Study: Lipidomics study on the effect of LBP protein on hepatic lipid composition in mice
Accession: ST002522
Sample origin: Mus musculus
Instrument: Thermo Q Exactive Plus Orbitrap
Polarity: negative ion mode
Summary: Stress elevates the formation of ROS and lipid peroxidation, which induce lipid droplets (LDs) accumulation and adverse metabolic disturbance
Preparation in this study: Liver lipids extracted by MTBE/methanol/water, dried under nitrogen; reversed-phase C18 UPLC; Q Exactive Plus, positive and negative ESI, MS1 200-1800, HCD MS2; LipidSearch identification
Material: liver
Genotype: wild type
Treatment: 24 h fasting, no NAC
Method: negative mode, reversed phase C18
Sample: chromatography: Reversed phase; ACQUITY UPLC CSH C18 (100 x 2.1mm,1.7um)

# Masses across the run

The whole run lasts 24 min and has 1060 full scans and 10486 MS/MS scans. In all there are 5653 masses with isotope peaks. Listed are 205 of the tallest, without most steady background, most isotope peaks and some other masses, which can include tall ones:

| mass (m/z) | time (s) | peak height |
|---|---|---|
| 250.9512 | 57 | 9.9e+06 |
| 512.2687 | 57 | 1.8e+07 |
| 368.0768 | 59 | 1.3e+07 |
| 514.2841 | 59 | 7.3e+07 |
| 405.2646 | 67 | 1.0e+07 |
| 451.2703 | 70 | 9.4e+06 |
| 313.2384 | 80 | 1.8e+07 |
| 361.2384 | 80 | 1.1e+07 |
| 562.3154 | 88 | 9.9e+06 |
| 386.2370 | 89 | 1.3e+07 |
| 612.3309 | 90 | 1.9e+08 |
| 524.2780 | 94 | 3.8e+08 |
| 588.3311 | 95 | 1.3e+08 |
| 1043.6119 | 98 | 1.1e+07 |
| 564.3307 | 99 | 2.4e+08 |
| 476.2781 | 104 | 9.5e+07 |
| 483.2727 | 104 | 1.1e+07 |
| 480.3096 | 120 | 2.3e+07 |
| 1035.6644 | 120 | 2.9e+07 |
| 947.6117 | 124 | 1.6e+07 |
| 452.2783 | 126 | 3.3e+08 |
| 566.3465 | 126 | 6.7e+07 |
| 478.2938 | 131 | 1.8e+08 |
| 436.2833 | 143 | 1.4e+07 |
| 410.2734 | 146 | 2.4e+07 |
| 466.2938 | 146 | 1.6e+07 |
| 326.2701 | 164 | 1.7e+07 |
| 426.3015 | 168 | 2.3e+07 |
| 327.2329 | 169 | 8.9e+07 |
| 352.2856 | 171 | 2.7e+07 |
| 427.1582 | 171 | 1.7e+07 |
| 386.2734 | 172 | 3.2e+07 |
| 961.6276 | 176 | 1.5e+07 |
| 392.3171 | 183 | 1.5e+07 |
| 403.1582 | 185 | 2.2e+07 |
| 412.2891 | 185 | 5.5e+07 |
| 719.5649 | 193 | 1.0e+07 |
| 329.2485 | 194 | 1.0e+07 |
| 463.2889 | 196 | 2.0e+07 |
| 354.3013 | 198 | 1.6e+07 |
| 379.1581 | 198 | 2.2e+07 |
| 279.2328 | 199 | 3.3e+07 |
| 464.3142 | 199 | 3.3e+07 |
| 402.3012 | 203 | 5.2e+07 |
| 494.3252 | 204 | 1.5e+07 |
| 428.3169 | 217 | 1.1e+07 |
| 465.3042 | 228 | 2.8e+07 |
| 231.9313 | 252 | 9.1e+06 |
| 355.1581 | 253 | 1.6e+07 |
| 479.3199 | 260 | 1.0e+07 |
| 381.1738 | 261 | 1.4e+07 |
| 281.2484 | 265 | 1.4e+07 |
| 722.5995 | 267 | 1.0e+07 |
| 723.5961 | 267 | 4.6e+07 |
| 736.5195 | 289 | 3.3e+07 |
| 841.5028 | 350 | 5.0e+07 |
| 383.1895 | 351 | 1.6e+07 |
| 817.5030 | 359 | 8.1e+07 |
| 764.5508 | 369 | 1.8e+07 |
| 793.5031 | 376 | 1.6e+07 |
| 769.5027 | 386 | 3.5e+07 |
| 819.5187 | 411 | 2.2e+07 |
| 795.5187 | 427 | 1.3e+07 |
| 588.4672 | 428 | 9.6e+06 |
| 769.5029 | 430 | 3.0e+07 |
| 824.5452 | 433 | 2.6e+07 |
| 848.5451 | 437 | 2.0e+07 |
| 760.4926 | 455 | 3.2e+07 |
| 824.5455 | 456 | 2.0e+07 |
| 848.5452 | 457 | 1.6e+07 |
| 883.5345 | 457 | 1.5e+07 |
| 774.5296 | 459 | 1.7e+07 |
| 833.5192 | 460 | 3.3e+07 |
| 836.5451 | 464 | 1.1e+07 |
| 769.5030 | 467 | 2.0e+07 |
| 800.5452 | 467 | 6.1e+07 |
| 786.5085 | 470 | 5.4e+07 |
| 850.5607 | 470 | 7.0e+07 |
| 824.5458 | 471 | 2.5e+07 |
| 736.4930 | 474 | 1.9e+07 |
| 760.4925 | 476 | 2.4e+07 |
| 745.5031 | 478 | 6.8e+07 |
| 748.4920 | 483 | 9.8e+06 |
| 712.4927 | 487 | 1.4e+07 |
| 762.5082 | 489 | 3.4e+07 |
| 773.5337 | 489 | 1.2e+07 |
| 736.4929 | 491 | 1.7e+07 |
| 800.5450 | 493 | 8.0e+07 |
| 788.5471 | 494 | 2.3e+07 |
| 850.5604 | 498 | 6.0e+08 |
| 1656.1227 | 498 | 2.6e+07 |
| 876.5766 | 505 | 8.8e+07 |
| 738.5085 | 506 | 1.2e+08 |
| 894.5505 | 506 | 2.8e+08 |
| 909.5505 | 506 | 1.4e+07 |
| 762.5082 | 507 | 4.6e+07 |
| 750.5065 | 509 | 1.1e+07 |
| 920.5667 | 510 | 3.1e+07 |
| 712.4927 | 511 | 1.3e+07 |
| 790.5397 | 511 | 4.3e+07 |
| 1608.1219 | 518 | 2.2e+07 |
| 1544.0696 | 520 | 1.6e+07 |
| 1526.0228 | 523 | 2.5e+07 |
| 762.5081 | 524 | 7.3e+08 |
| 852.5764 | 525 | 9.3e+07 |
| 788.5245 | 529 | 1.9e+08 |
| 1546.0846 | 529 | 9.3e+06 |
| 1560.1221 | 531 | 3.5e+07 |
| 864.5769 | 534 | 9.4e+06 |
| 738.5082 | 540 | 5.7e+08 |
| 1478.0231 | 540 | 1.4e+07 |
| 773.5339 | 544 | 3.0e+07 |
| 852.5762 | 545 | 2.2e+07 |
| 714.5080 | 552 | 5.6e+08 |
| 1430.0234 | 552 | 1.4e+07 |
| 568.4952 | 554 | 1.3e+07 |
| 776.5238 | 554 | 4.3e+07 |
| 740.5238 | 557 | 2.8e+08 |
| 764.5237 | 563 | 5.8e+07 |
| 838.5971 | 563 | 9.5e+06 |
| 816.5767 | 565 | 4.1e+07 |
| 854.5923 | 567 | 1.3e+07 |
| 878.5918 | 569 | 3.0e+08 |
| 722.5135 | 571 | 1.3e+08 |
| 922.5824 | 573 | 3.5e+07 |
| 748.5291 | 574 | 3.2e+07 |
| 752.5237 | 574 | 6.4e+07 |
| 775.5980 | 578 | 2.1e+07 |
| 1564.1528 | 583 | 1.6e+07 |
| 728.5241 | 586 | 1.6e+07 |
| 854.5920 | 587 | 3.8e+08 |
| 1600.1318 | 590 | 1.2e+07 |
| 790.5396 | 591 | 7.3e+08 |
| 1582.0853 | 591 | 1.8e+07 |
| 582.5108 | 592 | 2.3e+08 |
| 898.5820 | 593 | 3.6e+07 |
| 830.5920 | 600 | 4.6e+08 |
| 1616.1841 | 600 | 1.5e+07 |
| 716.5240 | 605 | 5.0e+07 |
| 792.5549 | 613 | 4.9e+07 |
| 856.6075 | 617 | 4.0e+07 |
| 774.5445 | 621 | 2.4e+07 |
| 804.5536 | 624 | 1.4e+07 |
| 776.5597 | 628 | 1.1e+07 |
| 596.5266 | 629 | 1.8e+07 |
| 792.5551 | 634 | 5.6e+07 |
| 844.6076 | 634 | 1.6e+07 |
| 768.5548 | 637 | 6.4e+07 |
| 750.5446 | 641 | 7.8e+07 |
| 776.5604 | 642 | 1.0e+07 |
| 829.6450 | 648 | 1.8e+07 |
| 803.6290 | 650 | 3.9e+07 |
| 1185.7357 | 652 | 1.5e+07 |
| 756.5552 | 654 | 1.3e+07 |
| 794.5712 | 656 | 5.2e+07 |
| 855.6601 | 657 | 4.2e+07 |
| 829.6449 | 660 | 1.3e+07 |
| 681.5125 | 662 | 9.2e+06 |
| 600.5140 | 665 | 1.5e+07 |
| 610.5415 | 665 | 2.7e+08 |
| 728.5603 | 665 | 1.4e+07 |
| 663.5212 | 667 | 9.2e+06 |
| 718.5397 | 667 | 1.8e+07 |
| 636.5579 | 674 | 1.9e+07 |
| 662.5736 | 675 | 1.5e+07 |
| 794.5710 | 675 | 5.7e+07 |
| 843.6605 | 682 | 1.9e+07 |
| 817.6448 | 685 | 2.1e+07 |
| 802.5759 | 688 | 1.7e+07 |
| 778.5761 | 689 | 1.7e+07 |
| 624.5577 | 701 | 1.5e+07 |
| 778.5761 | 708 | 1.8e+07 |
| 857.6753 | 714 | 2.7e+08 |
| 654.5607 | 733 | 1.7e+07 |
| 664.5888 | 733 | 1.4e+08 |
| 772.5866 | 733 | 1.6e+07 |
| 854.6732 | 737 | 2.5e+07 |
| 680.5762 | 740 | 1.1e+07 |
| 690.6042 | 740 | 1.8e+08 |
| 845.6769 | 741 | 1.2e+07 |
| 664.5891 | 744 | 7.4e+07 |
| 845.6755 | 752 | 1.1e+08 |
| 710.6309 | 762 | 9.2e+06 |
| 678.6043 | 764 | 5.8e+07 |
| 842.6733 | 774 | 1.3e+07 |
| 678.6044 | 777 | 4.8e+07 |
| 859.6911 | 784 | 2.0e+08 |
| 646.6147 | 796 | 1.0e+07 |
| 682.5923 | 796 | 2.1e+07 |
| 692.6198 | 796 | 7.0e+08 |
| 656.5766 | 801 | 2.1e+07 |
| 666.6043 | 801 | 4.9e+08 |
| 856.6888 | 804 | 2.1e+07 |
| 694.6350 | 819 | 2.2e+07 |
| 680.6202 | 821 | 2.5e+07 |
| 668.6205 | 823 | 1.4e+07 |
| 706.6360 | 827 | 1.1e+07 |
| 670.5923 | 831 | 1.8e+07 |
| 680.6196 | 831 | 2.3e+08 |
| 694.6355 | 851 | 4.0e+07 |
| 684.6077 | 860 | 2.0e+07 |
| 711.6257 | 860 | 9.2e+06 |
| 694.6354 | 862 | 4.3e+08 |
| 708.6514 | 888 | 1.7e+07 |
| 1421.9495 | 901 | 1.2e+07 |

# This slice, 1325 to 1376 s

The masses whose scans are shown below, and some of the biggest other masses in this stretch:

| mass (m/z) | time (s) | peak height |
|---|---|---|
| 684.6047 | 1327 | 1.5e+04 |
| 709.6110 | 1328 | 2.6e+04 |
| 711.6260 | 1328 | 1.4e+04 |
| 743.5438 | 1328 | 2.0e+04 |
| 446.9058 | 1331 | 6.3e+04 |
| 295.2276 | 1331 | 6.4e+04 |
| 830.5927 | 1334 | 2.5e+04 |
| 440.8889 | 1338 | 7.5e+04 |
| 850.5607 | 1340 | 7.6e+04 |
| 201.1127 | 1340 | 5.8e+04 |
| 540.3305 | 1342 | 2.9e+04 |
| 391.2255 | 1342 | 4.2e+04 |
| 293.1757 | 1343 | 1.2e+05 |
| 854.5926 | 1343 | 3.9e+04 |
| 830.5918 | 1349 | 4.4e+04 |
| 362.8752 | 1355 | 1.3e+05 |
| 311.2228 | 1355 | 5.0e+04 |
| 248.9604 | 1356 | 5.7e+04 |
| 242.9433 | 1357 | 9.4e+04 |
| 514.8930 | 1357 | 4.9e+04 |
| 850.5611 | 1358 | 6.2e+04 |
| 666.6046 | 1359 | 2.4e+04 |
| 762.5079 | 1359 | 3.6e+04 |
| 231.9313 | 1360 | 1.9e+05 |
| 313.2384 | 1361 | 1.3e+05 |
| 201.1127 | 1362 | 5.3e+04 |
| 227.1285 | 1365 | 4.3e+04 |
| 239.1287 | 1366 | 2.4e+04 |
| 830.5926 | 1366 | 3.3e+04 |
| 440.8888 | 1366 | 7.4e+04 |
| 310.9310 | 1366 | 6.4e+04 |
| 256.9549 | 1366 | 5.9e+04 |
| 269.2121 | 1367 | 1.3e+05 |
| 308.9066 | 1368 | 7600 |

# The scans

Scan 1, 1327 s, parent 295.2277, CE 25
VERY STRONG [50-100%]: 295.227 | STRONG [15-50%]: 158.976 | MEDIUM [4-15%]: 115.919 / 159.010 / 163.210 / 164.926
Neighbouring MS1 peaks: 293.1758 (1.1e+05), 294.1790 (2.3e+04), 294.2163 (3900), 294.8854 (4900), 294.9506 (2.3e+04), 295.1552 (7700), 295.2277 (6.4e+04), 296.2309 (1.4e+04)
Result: Reads as inorganic or metal-containing ion. A better scan would help confirm this.

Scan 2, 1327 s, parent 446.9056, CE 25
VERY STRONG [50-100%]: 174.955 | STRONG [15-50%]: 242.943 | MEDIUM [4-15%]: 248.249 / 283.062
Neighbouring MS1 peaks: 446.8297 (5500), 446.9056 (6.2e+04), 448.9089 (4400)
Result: Reads as inorganic or metal-containing ion.

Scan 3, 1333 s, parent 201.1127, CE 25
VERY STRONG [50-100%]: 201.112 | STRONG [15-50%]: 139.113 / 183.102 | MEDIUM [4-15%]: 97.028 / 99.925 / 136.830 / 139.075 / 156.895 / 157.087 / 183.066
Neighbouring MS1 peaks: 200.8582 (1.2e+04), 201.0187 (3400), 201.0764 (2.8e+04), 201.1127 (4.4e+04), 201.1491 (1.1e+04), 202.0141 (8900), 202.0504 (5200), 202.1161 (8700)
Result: Tentative composition C10H17O4-. A better scan would help confirm this. The spectrum may be mixed.
Annotated peaks: m/z 139.113 C9H15O- (loss of CH2O3) | m/z 157.087 C8H13O3- (loss of C2H4O) | m/z 183.102 C10H15O3- (loss of H2O) | m/z 201.112 C10H17O4- (precursor)

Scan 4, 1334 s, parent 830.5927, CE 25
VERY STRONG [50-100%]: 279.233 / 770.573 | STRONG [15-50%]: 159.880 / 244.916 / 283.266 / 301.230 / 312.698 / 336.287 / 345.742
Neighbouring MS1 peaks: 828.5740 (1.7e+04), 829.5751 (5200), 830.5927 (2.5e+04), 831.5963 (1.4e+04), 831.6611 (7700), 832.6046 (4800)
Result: Level 3: PC 18:0_18:2 | C44H84NO8P | [M+HCOO]-.
Annotated peaks: m/z 279.233 C18H31O2-

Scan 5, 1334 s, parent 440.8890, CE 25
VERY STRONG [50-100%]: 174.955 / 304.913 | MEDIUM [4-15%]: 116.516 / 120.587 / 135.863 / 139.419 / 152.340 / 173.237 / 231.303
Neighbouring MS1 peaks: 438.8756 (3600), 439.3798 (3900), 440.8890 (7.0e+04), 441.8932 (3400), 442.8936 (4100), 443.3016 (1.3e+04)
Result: Reads as inorganic or metal-containing ion. A better scan would help confirm this.

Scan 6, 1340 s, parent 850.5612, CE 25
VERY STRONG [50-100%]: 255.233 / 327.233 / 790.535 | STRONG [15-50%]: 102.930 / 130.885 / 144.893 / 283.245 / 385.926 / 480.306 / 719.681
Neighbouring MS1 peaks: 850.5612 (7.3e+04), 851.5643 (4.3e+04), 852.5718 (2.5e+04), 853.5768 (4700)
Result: phosphatidylcholine; PC 16:0_22:6; C46H80NO8P; [M+HCOO]-. Chain lengths come from the fragments; sn-positions and double-bond positions are open.
Annotated peaks: m/z 255.233 C16H31O2- | m/z 327.233 C22H31O2-

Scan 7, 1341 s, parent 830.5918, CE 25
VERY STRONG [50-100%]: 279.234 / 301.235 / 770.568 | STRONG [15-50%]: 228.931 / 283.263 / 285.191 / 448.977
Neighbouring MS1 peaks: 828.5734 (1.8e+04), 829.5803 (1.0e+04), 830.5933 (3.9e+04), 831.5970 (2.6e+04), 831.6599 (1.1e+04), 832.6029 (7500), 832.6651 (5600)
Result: The fragments point to phosphatidylcholine: PC 18:0_18:2, C44H84NO8P, [M+HCOO]-. Chain lengths come from the fragments; sn-positions and double-bond positions are open.
Annotated peaks: m/z 283.263 C18H35O2- | m/z 770.568 C43H81NO8P- (loss of C2H4O2)

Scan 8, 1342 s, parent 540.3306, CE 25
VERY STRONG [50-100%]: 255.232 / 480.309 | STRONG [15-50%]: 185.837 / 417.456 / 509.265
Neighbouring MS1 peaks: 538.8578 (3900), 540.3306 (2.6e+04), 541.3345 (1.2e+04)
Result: lysophosphatidylcholine; LPC 16:0; C24H50NO7P; [M+HCOO]-. Branching and the place of the chain on the backbone are not determined.
Annotated peaks: m/z 255.232 C16H31O2- | m/z 480.309 C23H47NO7P- (loss of C2H4O2)

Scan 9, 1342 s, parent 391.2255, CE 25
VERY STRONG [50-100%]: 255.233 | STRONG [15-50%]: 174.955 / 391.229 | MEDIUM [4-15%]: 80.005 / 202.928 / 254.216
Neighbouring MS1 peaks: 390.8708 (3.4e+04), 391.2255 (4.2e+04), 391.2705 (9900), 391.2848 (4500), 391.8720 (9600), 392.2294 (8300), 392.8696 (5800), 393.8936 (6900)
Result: Tentative composition C19H36O6P-. Possibly formed in the source. The spectrum may be mixed.
Annotated peaks: m/z 255.233 C16H31O2- | m/z 391.229 C19H36O6P- (precursor)

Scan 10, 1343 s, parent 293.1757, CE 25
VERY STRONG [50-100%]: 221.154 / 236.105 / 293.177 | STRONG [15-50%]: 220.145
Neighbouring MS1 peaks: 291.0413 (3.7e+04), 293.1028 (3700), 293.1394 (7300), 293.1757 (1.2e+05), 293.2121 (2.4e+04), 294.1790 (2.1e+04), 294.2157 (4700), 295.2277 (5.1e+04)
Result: Likely formula C17H26O4 ([M-H]-, ion C17H25O4-).
Annotated peaks: m/z 221.154 C14H21O2- (loss of C3H4O2) | m/z 236.105 C13H16O4-• | m/z 293.177 C17H25O4- (precursor)
Candidates for C17H26O4 [M-H]-, with the chance of each: CC(C)(C)C1=CC(O)(CCC(=O)O)C=C(C(C)(C)C)C1=O: 0.37 | CCOC(=O)C1=CC(O)(C(C)(C)C)C(=O)C(C(C)(C)C)=C1: 0.04 | (3,5-ditert-butyl-4-hydroxyphenyl) 3-hydroxypropanoate, CC(C)(C)c1cc(OC(=O)CCO)cc(C(C)(C)C)c1O: 0.04 | other: 0.55

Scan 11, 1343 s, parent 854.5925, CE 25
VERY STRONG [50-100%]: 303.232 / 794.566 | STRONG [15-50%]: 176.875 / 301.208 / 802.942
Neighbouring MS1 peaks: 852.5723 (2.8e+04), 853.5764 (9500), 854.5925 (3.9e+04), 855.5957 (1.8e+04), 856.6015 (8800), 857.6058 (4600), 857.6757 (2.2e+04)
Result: Ion formula C47H85NO10P-; adduct and structure open. Class: Glycerophospholipids.
Annotated peaks: m/z 303.232 C20H31O2-

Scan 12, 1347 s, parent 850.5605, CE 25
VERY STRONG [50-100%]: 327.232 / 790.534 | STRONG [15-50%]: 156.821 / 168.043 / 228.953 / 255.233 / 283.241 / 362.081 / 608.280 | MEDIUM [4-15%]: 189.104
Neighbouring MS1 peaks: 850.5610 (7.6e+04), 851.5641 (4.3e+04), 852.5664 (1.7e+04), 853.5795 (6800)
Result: phosphatidylcholine; PC 16:0_22:6; C46H80NO8P; [M+HCOO]-. Double-bond positions are not determined.
Annotated peaks: m/z 168.043 C4H11NO4P- | m/z 255.233 C16H31O2- | m/z 327.232 C22H31O2-

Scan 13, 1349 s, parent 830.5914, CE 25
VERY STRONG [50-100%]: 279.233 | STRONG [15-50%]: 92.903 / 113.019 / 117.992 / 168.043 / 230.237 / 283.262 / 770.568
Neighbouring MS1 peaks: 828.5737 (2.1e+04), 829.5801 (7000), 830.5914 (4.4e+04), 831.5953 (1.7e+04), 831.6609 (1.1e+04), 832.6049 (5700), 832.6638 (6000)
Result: Fragments are those of a phosphatidylcholine. Mass fits PC 18:0_18:2, C44H84NO8P, as [M+HCOO]-.
Annotated peaks: m/z 168.043 C4H11NO4P- | m/z 279.233 C18H31O2- | m/z 770.568 C43H81NO8P- (loss of C2H4O2)

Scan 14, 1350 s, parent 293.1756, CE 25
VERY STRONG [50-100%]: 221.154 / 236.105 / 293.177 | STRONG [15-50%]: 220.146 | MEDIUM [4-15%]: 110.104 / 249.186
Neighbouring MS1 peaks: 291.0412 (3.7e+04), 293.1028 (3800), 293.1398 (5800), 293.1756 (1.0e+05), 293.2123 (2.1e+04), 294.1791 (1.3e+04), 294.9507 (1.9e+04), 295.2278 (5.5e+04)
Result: Likely formula C17H26O4 ([M-H]-, ion C17H25O4-).
Annotated peaks: m/z 220.146 C14H20O2-• | m/z 221.154 C14H21O2- (loss of C3H4O2) | m/z 236.105 C13H16O4-• | m/z 249.186 C16H25O2- (loss of CO2) | m/z 293.177 C17H25O4- (precursor)
Candidates for C17H26O4 [M-H]-, with the chance of each: CC(C)(C)C1=CC(O)(CCC(=O)O)C=C(C(C)(C)C)C1=O: 0.37 | CCOC(=O)C1=CC(O)(C(C)(C)C)C(=O)C(C(C)(C)C)=C1: 0.04 | (3,5-ditert-butyl-4-hydroxyphenyl) 3-hydroxypropanoate, CC(C)(C)c1cc(OC(=O)CCO)cc(C(C)(C)C)c1O: 0.04 | other: 0.55

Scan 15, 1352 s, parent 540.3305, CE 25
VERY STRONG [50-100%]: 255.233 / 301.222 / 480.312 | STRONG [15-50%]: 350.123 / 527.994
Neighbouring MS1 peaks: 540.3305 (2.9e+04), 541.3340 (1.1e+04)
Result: lysophosphatidylcholine; LPC 16:0; C24H50NO7P; [M+HCOO]-.
Annotated peaks: m/z 255.233 C16H31O2-

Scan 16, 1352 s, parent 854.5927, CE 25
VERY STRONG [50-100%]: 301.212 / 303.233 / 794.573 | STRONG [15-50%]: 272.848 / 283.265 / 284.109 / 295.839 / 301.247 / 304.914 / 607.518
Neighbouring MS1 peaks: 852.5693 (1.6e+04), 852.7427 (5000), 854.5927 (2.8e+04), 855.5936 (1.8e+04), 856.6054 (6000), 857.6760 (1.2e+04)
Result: [M+HCOO]- of PC 18:0_20:4, C46H84NO8P (rule-based lipid annotation). Double-bond positions are not determined.
Annotated peaks: m/z 283.265 C18H35O2- | m/z 303.233 C20H31O2- | m/z 607.518 C37H69NO5-•

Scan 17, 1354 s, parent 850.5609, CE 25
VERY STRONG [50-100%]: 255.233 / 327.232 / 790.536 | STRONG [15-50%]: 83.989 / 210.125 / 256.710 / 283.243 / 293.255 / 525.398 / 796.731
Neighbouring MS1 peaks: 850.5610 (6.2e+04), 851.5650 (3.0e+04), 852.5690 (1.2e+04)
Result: The fragments point to phosphatidylcholine: PC 16:0_22:6, C46H80NO8P, [M+HCOO]-.
Annotated peaks: m/z 210.125 C8H21NO3P- | m/z 255.233 C16H31O2- | m/z 283.243 C21H31- | m/z 327.232 C22H31O2- | m/z 790.536 C45H77NO8P- (loss of C2H4O2)

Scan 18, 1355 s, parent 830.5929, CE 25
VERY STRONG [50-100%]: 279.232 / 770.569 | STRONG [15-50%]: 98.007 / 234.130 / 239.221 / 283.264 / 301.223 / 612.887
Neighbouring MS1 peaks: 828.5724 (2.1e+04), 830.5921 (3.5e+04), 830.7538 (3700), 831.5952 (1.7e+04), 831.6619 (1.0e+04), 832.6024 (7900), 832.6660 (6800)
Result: Level 3: PC 18:0_18:2 | C44H84NO8P | [M+HCOO]-. Chain lengths come from the fragments; sn-positions and double-bond positions are open.
Annotated peaks: m/z 234.130 C17H16N- | m/z 283.264 C18H35O2- | m/z 770.569 C43H81NO8P- (loss of C2H4O2)

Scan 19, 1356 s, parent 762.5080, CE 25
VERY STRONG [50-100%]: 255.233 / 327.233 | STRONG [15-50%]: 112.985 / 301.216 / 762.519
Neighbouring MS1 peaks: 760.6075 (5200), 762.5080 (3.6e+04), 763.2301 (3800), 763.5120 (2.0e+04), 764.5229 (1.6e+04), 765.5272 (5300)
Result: Likely formula C43H74NO8P ([M-H]-, ion C43H73NO8P-). Class: Glycerophospholipids.
Annotated peaks: m/z 255.233 C16H31O2- | m/z 327.233 C22H31O2-

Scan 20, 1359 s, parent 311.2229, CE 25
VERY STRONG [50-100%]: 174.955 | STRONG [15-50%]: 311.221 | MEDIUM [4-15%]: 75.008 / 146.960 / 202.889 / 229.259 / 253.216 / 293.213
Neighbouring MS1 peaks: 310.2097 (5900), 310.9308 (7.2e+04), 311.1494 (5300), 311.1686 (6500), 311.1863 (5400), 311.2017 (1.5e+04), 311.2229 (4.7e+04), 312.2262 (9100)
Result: Tentative composition C18H31O4-. Some main peaks are unassigned, so the spectrum may be mixed. The spectrum may be mixed.

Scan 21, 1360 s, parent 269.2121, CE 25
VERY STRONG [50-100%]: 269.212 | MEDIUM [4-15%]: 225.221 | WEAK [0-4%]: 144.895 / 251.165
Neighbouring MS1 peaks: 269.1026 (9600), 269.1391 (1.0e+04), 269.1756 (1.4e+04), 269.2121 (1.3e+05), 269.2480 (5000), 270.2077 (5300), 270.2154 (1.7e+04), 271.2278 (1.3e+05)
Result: Tentative composition C16H29O3-. A better scan would help confirm this.

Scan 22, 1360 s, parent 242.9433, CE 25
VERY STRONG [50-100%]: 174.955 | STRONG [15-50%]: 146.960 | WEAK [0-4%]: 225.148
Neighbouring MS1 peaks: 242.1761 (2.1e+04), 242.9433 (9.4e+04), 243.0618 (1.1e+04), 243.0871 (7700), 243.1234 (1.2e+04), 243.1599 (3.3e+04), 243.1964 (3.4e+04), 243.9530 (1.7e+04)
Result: Reads as inorganic or metal-containing ion. A better scan would help confirm this. The spectrum may be mixed.

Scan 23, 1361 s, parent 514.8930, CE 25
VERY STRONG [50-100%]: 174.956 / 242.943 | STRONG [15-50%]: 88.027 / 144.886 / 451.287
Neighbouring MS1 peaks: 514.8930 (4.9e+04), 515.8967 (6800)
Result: Reads as inorganic or metal-containing ion.

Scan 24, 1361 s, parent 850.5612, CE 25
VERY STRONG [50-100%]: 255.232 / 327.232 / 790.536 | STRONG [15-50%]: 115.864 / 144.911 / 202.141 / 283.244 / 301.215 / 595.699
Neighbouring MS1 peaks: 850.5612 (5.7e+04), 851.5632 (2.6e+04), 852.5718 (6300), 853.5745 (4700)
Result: PC 16:0_22:6, C46H80NO8P, [M+HCOO]-; phosphatidylcholine by its class-specific fragments.
Annotated peaks: m/z 255.232 C16H31O2- | m/z 283.244 C21H31- | m/z 327.232 C22H31O2-

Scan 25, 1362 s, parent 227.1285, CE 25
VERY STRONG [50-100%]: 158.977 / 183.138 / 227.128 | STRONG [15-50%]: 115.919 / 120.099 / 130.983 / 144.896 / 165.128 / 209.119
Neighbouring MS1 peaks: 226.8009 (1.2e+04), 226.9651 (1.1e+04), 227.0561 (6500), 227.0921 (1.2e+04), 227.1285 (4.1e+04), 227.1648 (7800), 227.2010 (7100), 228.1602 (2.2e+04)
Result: Ion formula C12H19O4-; adduct and structure open. The spectrum may be mixed.

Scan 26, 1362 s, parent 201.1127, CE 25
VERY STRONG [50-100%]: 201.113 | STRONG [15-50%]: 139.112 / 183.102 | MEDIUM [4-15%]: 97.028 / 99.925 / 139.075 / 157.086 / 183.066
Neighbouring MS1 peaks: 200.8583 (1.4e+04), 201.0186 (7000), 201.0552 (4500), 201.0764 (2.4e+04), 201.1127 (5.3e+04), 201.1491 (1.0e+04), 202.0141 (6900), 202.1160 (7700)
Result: Tentative composition C10H17O4-. The spectrum may be mixed.
Annotated peaks: m/z 97.028 C5H5O2- | m/z 139.075 C8H11O2- (loss of C2H6O2) | m/z 139.112 C9H15O- (loss of CH2O3) | m/z 157.086 C8H13O3- (loss of C2H4O) | m/z 183.102 C10H15O3- (loss of H2O) | m/z 201.113 C10H17O4- (precursor)

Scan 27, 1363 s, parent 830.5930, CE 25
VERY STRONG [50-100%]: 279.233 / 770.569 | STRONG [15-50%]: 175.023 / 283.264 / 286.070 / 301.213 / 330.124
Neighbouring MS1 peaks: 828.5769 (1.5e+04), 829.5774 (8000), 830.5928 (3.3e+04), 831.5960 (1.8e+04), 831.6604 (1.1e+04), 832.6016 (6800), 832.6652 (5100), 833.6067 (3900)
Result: The fragments point to phosphatidylcholine: PC 18:0_18:2, C44H84NO8P, [M+HCOO]-.
Annotated peaks: m/z 279.233 C18H31O2- | m/z 283.264 C18H35O2- | m/z 286.070 C8H17NO8P- | m/z 330.124 C15H23O6P-• | m/z 770.569 C43H81NO8P- (loss of C2H4O2)

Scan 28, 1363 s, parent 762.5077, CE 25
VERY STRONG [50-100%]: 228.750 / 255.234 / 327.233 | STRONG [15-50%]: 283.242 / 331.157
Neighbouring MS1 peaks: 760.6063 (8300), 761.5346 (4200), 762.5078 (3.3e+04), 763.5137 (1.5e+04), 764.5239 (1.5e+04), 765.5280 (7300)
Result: Probably PE 38:6, C43H74NO8P, as [M-H]-.

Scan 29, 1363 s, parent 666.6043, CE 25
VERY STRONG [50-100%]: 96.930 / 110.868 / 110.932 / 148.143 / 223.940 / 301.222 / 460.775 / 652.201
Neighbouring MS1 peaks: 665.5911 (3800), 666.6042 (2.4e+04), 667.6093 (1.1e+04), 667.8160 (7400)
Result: Tentative composition C41H80NO5-. A better scan would help confirm this. Some main peaks are unassigned, so the spectrum may be mixed.

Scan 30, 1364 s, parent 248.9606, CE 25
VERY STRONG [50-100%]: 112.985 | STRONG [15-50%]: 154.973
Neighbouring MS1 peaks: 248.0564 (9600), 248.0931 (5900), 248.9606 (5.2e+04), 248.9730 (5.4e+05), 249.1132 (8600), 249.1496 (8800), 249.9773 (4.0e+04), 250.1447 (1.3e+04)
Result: Reads as inorganic or metal-containing ion. A better scan would help confirm this. The spectrum may be mixed.

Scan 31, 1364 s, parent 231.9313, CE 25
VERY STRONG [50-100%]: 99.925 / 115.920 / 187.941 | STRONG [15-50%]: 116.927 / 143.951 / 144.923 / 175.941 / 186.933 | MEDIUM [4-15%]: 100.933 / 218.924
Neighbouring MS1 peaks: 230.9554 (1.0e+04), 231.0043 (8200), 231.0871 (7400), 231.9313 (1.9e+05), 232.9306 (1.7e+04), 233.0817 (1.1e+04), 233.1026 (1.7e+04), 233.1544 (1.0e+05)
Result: Reads as inorganic or metal-containing ion.

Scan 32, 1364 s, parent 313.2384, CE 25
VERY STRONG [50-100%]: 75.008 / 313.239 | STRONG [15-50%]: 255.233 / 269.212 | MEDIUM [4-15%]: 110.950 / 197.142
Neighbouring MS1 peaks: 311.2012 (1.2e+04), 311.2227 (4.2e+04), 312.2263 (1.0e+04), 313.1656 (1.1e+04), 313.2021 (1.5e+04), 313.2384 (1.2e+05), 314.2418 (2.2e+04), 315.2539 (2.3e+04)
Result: Likely formula C18H34O4 ([M-H]-, ion C18H33O4-).

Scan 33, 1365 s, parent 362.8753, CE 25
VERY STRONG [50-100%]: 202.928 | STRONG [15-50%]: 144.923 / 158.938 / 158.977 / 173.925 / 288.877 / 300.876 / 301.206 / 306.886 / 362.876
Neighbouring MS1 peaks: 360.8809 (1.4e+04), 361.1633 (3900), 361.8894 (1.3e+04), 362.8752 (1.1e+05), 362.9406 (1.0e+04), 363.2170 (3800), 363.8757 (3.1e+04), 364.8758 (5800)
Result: Reads as inorganic or metal-containing ion.

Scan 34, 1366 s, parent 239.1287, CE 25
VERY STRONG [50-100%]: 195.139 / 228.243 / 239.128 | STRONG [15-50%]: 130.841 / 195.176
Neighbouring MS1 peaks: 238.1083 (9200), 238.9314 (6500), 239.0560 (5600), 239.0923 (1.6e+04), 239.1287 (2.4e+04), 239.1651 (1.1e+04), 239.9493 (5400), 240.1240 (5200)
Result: Tentative composition C13H19O4-. The spectrum may be mixed.

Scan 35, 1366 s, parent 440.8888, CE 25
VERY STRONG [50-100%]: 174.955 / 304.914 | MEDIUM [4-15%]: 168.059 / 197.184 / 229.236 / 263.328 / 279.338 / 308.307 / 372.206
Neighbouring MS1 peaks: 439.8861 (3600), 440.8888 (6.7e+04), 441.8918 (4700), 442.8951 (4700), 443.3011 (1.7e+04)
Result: Reads as inorganic or metal-containing ion. A better scan would help confirm this.

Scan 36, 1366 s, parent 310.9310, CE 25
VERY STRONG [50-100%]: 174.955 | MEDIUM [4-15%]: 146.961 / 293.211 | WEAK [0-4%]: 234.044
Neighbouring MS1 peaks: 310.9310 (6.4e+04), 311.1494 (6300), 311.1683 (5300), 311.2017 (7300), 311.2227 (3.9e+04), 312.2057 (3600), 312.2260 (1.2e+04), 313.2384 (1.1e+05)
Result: Reads as inorganic or metal-containing ion.

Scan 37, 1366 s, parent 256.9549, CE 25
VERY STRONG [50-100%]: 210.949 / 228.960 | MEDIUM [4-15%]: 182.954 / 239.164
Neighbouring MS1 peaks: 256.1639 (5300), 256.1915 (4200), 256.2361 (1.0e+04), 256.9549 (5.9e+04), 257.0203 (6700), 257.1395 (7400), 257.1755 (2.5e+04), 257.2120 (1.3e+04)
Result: Reads as inorganic or metal-containing ion. The spectrum may be mixed.

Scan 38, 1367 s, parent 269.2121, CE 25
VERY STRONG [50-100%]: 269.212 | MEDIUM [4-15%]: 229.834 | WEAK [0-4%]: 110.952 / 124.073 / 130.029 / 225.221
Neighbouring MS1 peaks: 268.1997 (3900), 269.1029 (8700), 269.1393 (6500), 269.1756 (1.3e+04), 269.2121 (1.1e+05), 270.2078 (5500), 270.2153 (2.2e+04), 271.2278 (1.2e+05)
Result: Ion formula C16H29O3-; adduct and structure open. A better scan would help confirm this.

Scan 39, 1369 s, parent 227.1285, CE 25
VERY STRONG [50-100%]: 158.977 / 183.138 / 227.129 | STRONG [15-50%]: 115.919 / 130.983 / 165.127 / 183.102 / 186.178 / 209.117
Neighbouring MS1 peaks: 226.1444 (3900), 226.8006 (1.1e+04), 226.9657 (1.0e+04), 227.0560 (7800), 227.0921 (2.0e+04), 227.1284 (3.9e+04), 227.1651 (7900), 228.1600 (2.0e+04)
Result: Losses from the precursor: CO2 to 183.138. No confident formula. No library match. The spectrum may be mixed.

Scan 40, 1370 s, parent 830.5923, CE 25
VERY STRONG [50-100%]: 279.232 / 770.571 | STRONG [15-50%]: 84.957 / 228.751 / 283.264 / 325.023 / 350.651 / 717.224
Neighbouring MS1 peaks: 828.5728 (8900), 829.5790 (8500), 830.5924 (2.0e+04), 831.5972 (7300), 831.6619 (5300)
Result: phosphatidylcholine; PC 18:0_18:2; C44H84NO8P; [M+HCOO]-. Chain lengths come from the fragments; sn-positions and double-bond positions are open.
Annotated peaks: m/z 279.232 C18H31O2- | m/z 283.264 C18H35O2- | m/z 770.571 C43H81NO8P- (loss of C2H4O2)

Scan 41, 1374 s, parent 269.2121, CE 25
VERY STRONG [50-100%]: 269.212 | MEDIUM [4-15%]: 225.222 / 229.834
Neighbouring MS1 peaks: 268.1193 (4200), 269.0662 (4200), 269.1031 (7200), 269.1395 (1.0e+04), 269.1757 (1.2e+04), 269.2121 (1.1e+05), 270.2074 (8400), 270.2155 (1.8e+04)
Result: Ion formula C16H29O3-; adduct and structure open. A better scan would help confirm this.
Annotated peaks: m/z 225.222 C15H29O- (loss of CO2) | m/z 269.212 C16H29O3- (precursor)

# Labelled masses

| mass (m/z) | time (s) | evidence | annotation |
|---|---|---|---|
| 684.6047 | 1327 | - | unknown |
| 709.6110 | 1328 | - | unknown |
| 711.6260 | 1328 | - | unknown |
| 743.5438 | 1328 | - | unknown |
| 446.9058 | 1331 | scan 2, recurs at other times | probably an inorganic or metal-containing ion (perhaps background, or a peak's tail) |
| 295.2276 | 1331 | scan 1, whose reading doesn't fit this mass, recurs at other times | unknown (perhaps background, or a peak's tail) |
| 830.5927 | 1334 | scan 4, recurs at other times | PC 18:0_18:2, C44H84NO8P [M+HCOO]- (perhaps background, or a peak's tail) |
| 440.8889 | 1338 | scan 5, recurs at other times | probably an inorganic or metal-containing ion (perhaps background, or a peak's tail) |
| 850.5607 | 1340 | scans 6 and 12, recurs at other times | PC 16:0_22:6, C46H80NO8P [M+HCOO]- (perhaps background, or a peak's tail) |
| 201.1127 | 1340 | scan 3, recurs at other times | tentatively C10H17O4- (the spectrum may be mixed) (perhaps background, or a peak's tail) |
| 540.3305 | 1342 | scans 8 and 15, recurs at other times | LPC 16:0, C24H50NO7P [M+HCOO]- (perhaps background, or a peak's tail) |
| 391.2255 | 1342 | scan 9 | tentatively C19H36O6P- (the spectrum may be mixed) |
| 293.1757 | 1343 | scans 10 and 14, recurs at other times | probably C17H26O4 [M-H]- (perhaps background, or a peak's tail) |
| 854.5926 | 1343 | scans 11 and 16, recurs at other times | PC 18:0_20:4, C46H84NO8P [M+HCOO]- (perhaps background, or a peak's tail) |
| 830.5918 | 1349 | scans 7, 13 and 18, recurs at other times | PC 18:0_18:2, C44H84NO8P [M+HCOO]- (perhaps background, or a peak's tail) |
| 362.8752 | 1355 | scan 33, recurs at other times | probably an inorganic or metal-containing ion (perhaps background, or a peak's tail) |
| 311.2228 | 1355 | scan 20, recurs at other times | tentatively C18H31O4- (the spectrum may be mixed) (perhaps background, or a peak's tail) |
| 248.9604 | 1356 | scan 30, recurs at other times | probably an inorganic or metal-containing ion (perhaps background, or a peak's tail) |
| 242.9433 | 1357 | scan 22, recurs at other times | probably an inorganic or metal-containing ion (perhaps background, or a peak's tail) |
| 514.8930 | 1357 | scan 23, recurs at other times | probably an inorganic or metal-containing ion (perhaps background, or a peak's tail) |
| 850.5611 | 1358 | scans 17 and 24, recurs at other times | PC 16:0_22:6, C46H80NO8P [M+HCOO]- (perhaps background, or a peak's tail) |
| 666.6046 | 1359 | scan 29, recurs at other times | tentatively C41H80NO5- (the spectrum may be mixed) (perhaps background, or a peak's tail) |
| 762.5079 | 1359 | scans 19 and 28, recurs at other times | likely PE 38:6, C43H74NO8P [M-H]- (perhaps background, or a peak's tail) |
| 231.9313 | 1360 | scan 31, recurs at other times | probably an inorganic or metal-containing ion (perhaps background, or a peak's tail) |
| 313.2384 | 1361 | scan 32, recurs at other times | probably C18H34O4 [M-H]- (perhaps background, or a peak's tail) |
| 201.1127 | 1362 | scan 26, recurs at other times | tentatively C10H17O4- (the spectrum may be mixed) (perhaps background, or a peak's tail) |
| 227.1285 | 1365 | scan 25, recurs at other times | probably C12H19O4- (the spectrum may be mixed) (perhaps background, or a peak's tail) |
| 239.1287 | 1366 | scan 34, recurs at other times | tentatively C13H19O4- (the spectrum may be mixed) (perhaps background, or a peak's tail) |
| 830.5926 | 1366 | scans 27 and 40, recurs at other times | PC 18:0_18:2, C44H84NO8P [M+HCOO]- (perhaps background, or a peak's tail) |
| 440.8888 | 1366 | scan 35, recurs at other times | probably an inorganic or metal-containing ion (perhaps background, or a peak's tail) |
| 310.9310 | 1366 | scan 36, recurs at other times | probably an inorganic or metal-containing ion (perhaps background, or a peak's tail) |
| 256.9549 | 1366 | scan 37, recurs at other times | probably an inorganic or metal-containing ion (perhaps background, or a peak's tail) |
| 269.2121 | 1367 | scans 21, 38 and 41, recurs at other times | tentatively C16H29O3- (perhaps background, or a peak's tail) |
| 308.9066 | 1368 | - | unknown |